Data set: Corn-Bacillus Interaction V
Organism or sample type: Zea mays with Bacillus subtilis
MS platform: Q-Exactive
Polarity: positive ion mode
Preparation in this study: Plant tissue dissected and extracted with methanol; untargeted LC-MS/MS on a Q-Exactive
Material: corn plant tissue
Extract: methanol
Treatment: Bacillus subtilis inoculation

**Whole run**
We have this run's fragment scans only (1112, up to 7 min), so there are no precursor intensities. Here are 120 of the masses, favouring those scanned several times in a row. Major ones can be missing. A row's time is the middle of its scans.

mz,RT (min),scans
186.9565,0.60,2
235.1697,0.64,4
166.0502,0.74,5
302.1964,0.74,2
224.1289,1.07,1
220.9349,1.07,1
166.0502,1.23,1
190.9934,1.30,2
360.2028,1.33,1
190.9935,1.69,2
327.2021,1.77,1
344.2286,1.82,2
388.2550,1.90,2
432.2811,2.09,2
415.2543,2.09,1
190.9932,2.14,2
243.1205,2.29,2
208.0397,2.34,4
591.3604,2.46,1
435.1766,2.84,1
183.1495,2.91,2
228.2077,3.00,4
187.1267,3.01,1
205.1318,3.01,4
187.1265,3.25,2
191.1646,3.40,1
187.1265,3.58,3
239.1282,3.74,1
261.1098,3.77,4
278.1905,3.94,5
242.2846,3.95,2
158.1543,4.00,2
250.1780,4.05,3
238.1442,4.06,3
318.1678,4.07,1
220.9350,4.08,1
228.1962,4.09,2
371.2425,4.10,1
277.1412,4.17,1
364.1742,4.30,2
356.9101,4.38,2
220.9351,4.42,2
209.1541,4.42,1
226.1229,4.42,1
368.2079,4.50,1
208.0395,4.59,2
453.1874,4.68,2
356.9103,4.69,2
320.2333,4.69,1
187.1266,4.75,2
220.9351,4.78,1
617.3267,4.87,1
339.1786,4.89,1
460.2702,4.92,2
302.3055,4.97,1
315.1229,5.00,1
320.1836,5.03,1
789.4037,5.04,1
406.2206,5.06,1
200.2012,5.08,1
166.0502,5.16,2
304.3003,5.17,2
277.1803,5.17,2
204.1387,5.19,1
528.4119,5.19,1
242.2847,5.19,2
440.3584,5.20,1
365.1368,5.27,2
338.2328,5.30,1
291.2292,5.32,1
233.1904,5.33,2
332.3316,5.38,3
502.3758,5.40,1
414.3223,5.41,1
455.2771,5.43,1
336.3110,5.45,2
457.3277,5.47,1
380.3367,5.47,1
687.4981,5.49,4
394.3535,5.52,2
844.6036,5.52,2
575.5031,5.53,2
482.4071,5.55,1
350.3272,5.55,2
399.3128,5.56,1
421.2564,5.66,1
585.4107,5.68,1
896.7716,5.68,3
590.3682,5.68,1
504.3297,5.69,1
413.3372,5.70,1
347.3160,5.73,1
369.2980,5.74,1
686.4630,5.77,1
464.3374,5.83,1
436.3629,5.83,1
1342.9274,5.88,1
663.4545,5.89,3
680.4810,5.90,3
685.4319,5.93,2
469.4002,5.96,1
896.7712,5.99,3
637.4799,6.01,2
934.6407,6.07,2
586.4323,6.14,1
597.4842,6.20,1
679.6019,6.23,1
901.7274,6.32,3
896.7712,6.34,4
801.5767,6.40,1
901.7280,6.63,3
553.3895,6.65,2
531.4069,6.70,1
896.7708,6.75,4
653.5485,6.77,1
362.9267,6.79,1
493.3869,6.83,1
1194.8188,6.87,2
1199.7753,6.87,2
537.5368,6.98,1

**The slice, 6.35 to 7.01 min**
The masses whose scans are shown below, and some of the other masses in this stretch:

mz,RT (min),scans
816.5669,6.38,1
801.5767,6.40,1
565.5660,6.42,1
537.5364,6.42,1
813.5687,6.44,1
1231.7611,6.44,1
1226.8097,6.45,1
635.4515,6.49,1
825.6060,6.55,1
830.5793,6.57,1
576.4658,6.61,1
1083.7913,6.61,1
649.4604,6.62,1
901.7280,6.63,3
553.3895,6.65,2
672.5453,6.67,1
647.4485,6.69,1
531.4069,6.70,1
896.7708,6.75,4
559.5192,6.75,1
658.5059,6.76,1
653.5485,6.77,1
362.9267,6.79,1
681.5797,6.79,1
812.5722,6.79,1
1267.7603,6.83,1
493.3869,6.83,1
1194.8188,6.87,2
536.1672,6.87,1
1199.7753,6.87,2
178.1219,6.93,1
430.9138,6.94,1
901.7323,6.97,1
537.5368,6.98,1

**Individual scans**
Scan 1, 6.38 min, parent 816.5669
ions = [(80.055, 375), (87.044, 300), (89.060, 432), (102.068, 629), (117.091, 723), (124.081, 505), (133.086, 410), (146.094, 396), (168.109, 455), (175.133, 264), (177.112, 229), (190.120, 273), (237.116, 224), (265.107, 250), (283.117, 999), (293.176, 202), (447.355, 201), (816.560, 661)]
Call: No annotation.

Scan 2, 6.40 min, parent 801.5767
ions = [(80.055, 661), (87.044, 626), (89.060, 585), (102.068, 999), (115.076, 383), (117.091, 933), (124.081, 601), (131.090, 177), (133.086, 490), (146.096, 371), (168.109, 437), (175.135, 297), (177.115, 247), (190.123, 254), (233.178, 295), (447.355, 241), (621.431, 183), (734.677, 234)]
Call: No annotation.

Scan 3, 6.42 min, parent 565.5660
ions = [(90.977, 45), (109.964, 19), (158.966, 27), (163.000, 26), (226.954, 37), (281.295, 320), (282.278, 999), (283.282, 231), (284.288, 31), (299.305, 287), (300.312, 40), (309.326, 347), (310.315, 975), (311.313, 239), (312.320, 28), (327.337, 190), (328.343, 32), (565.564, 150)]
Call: [M+H]+ of C36H72N2O2; probably N-[2-(hexadecanoylamino)ethyl]octadecanamide, CCCCCCCCCCCCCCCCCC(=O)NCCNC(=O)CCCCCCCCCCCCCCC or a near isomer.

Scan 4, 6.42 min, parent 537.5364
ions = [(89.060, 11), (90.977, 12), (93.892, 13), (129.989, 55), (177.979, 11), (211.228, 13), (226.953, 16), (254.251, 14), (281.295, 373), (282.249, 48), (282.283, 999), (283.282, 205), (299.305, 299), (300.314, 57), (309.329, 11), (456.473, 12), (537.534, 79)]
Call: Tentative composition C34H69N2O2+. This spectrum alone may not be enough to confirm it. Some main peaks are unassigned, so the spectrum may be mixed.

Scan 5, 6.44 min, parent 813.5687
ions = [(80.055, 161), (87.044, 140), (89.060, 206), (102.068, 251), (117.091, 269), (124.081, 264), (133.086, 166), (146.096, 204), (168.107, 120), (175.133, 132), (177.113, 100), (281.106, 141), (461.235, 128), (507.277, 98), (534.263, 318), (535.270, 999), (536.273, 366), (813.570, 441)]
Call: Unassigned.

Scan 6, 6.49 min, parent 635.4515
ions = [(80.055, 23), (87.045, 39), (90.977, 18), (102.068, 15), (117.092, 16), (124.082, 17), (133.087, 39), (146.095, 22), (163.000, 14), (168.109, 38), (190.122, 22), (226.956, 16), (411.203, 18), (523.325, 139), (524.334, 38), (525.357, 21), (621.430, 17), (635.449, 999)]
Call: Likely formula C35H64O8 ([M+Na]+, ion C35H64NaO8+). This scan alone may not settle the call.

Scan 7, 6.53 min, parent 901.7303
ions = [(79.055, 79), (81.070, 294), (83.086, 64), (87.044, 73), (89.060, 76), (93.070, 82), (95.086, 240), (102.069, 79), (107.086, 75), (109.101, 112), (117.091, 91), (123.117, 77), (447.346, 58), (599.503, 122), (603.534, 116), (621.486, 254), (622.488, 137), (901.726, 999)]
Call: Tentative composition C57H98NaO6+.

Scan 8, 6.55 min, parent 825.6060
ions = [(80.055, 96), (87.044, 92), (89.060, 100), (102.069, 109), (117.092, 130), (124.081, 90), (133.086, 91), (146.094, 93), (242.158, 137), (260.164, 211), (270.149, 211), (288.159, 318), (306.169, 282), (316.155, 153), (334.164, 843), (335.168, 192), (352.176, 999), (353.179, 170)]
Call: No confident match or formula.

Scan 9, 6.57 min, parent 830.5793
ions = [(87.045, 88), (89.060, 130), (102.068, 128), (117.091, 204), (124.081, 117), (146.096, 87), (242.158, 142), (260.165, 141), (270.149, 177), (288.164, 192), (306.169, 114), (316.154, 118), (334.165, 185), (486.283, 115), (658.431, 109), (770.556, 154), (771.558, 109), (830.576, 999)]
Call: Neutral losses: C2H4O2 to 770.556.

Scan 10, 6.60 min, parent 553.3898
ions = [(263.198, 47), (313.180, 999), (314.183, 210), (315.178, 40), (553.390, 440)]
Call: Likely formula C30H58O5S ([M+Na]+, ion C30H58NaO5S+).
Possible structures for C30H58O5S [M+Na]+ (probability): Didodecyl 3,3'-sulphinylbispropionate, CCCCCCCCCCCCOC(=O)CC[S+]([O-])CCC(=O)OCCCCCCCCCCCC 0.37 | something else 0.63

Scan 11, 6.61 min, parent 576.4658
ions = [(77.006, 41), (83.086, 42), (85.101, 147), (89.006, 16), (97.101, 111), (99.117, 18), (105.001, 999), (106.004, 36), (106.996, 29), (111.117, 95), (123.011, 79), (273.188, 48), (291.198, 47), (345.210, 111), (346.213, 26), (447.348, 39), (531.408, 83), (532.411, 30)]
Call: Likely formula C32H62O5S ([M+NH4]+, ion C32H66NO5S+).
Possible structures for C32H62O5S [M+NH4]+ (probability): CCCCCCCCCCCCCCOC(=O)CCS(=O)CCC(=O)OCCCCCCCCCCCC (in silico) 0.19 | something else 0.81

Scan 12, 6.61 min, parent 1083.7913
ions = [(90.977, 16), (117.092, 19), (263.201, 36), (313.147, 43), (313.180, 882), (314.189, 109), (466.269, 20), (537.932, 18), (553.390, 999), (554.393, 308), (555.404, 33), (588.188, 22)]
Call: Elutes with scan 10, and the two masses fit one molecule, C30H58O5S, as [M+Na]+ there and [2M+Na]+ here. The ion is then C60H116NaO10S2+.

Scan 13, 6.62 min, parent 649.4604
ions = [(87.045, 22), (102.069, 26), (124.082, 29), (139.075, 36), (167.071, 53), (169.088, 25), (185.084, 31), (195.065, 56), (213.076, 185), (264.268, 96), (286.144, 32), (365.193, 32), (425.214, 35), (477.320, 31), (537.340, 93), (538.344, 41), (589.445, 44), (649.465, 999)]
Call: Tentative composition C36H66NaO8+. This scan alone may not settle the call.

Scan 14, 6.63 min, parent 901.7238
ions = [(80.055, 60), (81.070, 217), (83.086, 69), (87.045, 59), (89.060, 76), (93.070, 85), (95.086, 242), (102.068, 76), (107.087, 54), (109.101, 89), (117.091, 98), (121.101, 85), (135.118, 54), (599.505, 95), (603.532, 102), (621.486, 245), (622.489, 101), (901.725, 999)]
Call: Tentative composition C57H98NaO6+.

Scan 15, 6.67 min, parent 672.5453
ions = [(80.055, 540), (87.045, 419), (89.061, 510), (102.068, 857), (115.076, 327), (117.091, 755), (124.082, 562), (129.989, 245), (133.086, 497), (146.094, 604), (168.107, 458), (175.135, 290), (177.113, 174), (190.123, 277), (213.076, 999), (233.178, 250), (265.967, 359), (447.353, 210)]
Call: Tentative composition C38H74NO8+. This spectrum alone may not be enough to confirm it.

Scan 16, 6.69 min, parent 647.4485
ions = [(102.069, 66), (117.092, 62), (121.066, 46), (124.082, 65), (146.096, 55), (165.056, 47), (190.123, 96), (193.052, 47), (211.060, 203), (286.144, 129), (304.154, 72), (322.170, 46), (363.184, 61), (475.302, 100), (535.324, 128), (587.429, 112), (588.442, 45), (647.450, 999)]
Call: Likely formula C36H64O8 ([M+Na]+, ion C36H64NaO8+). This scan alone may not settle the call.

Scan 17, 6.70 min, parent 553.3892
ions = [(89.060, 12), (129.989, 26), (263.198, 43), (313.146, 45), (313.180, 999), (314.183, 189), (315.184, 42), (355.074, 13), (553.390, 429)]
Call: Likely formula C30H58O5S ([M+Na]+, ion C30H58NaO5S+).
Possible structures for C30H58O5S [M+Na]+ (probability): Didodecyl 3,3'-sulphinylbispropionate, CCCCCCCCCCCCOC(=O)CC[S+]([O-])CCC(=O)OCCCCCCCCCCCC 0.37 | something else 0.63

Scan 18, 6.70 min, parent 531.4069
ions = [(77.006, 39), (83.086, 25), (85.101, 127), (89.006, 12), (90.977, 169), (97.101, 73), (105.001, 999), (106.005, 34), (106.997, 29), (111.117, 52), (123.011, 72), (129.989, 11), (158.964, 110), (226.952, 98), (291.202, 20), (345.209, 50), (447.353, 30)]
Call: Comes out with scan 10, and the two masses fit one molecule, C30H58O5S, as [M+Na]+ there and [M+H]+ here. The ion is then C30H59O5S+.
Possible structures for C30H58O5S [M+H]+ (probability): Didodecyl 3,3'-sulphinylbispropionate, CCCCCCCCCCCCOC(=O)CC[S+]([O-])CCC(=O)OCCCCCCCCCCCC 0.20 | CCCCCCCCCCCCOC(=O)CCSCC(O)C(=O)OCCCCCCCCCCCC 0.07 | CCCCCCCCCCCCOC(=O)CCSCCC(=O)OCCCCCCCCCCCCO (in silico) 0.06 | CCCCCCCCCCCCOC(=O)CCSCCC(=O)OCCCCCCC(O)CCCCC 0.05 | something else 0.62

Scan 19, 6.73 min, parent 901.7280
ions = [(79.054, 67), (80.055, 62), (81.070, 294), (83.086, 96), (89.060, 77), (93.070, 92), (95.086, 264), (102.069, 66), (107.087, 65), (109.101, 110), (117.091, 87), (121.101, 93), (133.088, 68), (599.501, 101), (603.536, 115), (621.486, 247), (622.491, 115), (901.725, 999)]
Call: Tentative composition C57H98NaO6+.

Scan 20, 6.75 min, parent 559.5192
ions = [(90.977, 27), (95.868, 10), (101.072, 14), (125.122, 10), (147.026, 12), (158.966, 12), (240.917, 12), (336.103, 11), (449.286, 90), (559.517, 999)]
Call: Tentative composition C36H67N2O2+. This scan alone may not settle the call.

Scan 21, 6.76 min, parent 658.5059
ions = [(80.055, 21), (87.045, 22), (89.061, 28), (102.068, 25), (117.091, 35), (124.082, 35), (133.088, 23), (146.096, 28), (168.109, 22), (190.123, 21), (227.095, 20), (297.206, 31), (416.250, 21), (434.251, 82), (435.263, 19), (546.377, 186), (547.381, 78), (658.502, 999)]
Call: Not annotated.

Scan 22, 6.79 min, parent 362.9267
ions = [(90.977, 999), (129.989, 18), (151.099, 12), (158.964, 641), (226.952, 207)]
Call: Likely salt cluster ion.

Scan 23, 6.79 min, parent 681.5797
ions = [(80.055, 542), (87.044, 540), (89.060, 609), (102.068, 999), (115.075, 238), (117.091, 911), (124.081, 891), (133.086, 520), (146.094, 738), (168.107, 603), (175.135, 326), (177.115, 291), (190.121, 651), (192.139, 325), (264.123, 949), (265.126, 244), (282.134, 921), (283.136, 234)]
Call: Unknown.

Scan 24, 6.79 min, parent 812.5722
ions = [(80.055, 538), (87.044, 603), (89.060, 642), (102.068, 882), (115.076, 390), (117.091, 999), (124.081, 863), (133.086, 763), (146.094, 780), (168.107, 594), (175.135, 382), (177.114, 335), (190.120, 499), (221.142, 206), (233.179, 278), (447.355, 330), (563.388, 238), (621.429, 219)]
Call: Unknown.

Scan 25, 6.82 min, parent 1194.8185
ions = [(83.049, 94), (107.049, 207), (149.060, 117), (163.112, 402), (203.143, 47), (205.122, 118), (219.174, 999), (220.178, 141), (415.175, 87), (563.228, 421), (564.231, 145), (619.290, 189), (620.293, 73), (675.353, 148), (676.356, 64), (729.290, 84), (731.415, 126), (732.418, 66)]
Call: [M+NH4]+ of C73H108O12, probably Antioxidant 1010, CC(C)(C)c1cc(CCC(=O)OCC(COC(=O)CCc2cc(C(C)(C)C)c(O)c(C(C)(C)C)c2)(COC(=O)CCc2cc(C(C)(C)C)c(O)c(C(C)(C)C)c2)COC(=O)CCc2cc(C(C)(C)C)c(O)c(C(C)(C)C)c2)cc(C(C)(C)C)c1O.
Possible structures for C73H108O12 [M+NH4]+ (probability): Antioxidant 1010, CC(C)(C)c1cc(CCC(=O)OCC(COC(=O)CCc2cc(C(C)(C)C)c(O)c(C(C)(C)C)c2)(COC(=O)CCc2cc(C(C)(C)C)c(O)c(C(C)(C)C)c2)COC(=O)CCc2cc(C(C)(C)C)c(O)c(C(C)(C)C)c2)cc(C(C)(C)C)c1O 0.84 | something else 0.16

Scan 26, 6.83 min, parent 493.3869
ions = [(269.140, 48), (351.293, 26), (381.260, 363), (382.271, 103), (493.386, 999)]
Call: Likely formula C28H54O5 ([M+Na]+, ion C28H54NaO5+).
Possible structures for C28H54O5 [M+Na]+ (probability): 2-ethylhexyl 6-[6-(2-ethylhexoxy)-6-oxohexoxy]hexanoate, CCCCC(CC)COC(=O)CCCCCOCCCCCC(=O)OCC(CC)CCCC 0.21 | CCCCC(CC)COC(=O)CC(OCC(CC)CCCC)C(=O)OCC(CC)CCCC (in silico) 0.03 | something else 0.76

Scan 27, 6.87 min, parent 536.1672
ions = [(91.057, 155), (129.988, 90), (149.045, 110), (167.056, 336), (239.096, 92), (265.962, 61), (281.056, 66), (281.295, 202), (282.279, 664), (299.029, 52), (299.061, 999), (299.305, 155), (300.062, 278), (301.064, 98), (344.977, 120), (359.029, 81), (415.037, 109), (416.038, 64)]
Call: Likely siloxane background ion.

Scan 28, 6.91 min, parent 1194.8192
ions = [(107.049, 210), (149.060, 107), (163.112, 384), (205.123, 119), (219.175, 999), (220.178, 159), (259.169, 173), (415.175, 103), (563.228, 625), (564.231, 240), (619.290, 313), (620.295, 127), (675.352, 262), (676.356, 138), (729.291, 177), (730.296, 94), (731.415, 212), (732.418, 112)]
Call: Peaks explained: 675.352 C40H51O9+, 219.175 C15H23O+, 163.112 C11H15O+. [M+NH4]+ of C73H108O12, probably Antioxidant 1010, CC(C)(C)c1cc(CCC(=O)OCC(COC(=O)CCc2cc(C(C)(C)C)c(O)c(C(C)(C)C)c2)(COC(=O)CCc2cc(C(C)(C)C)c(O)c(C(C)(C)C)c2)COC(=O)CCc2cc(C(C)(C)C)c(O)c(C(C)(C)C)c2)cc(C(C)(C)C)c1O.
Possible structures for C73H108O12 [M+NH4]+ (probability): Antioxidant 1010, CC(C)(C)c1cc(CCC(=O)OCC(COC(=O)CCc2cc(C(C)(C)C)c(O)c(C(C)(C)C)c2)(COC(=O)CCc2cc(C(C)(C)C)c(O)c(C(C)(C)C)c2)COC(=O)CCc2cc(C(C)(C)C)c(O)c(C(C)(C)C)c2)cc(C(C)(C)C)c1O 0.83 | something else 0.17

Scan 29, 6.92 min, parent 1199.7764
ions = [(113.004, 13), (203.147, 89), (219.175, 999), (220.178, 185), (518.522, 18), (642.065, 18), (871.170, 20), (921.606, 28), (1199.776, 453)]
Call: Elutes with scan 25, and together they fit one molecule, C73H108O12, as [M+NH4]+ there and [M+Na]+ here. [M+Na]+ of C73H108O12; best candidate, uncertain: Antioxidant 1010, CC(C)(C)c1cc(CCC(=O)OCC(COC(=O)CCc2cc(C(C)(C)C)c(O)c(C(C)(C)C)c2)(COC(=O)CCc2cc(C(C)(C)C)c(O)c(C(C)(C)C)c2)COC(=O)CCc2cc(C(C)(C)C)c(O)c(C(C)(C)C)c2)cc(C(C)(C)C)c1O. Likely class: Carboxylic acids and derivatives. Another ion of the same compound would help confirm this.

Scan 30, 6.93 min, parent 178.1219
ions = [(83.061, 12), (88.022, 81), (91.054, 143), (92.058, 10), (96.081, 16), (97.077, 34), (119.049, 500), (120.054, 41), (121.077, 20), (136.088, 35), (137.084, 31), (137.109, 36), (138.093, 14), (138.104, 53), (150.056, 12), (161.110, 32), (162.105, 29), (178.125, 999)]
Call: Tentative formulas, best first: C11H16NO+, score 0.37. Neutral losses: C3H9N to 119.049.

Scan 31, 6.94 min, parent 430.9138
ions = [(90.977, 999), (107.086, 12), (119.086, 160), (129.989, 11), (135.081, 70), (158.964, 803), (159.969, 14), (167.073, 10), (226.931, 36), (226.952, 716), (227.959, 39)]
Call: Likely salt cluster ion.

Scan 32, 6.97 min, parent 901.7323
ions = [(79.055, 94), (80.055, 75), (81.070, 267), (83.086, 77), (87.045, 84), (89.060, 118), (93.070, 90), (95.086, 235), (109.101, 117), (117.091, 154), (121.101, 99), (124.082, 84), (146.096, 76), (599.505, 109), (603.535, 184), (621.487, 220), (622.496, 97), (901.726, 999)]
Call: Tentative composition C59H97O6+. This scan alone may not settle the call.

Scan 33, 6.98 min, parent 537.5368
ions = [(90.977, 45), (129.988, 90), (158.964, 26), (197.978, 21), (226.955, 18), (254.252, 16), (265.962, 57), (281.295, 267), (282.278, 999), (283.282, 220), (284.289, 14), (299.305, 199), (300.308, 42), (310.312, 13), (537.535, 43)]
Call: [M+H]+ of C34H68N2O2; a weak lead is N-[2-(hexadecanoylamino)ethyl]hexadecanamide, CCCCCCCCCCCCCCCC(=O)NCCNC(=O)CCCCCCCCCCCCCCC or something close to it. This scan alone may not settle the call.

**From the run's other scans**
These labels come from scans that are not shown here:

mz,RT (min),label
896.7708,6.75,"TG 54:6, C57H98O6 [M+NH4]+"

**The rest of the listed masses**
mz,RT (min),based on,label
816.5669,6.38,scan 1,unlabelled
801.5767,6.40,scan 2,unlabelled
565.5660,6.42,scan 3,"likely N-[2-(hexadecanoylamino)ethyl]octadecanamide or an isomer, C36H72N2O2 [M+H]+, usually a lab contaminant"
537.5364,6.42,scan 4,tentatively C34H69N2O2+ (the spectrum may be mixed)
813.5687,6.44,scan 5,unlabelled
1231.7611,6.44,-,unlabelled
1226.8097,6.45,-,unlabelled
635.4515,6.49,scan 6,probably C35H64O8 [M+Na]+
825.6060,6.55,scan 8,unlabelled
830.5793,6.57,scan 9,unlabelled
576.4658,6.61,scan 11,probably C32H62O5S [M+NH4]+
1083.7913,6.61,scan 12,probably C60H116NaO10S2+ (the spectrum may be mixed)
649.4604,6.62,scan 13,tentatively C36H66NaO8+
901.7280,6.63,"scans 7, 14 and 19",tentatively C57H98NaO6+
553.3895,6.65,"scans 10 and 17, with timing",probably [M+Na]+ of the molecule that gives 531.4069 (C30H58O5S)
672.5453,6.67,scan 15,tentatively C38H74NO8+
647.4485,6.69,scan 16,probably C36H64O8 [M+Na]+
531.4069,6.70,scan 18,probably C30H58O5S [M+H]+
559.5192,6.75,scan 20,tentatively C36H67N2O2+
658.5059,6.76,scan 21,unlabelled
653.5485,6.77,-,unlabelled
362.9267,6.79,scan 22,probably a salt cluster ion
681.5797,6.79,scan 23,unlabelled
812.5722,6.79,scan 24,unlabelled
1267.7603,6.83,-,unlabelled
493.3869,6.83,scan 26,probably C28H54O5 [M+Na]+
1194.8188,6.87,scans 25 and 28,"likely Antioxidant 1010, C73H108O12 [M+NH4]+, usually a lab contaminant"
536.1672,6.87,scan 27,probably a siloxane background ion
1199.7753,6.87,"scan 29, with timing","probably [M+Na]+ of the molecule that gives 1194.8188 (likely Antioxidant 1010), usually a lab contaminant"
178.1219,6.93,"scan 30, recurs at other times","unlabelled (perhaps background, or a peak's tail)"
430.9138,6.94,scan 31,probably a salt cluster ion
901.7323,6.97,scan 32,tentatively C59H97O6+
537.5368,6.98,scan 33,"tentatively N-[2-(hexadecanoylamino)ethyl]hexadecanamide or an isomer, C34H68N2O2 [M+H]+, usually a lab contaminant"

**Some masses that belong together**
- At 6.70 min, 2 masses probably come from one molecule, C30H58O5S: 531.4069 [M+H]+ and 553.3895 [M+Na]+.
- At 6.87 min, 2 masses probably come from one molecule, likely Antioxidant 1010 (C73H108O12), usually a lab contaminant: 1194.8188 [M+NH4]+ and 1199.7753 [M+Na]+.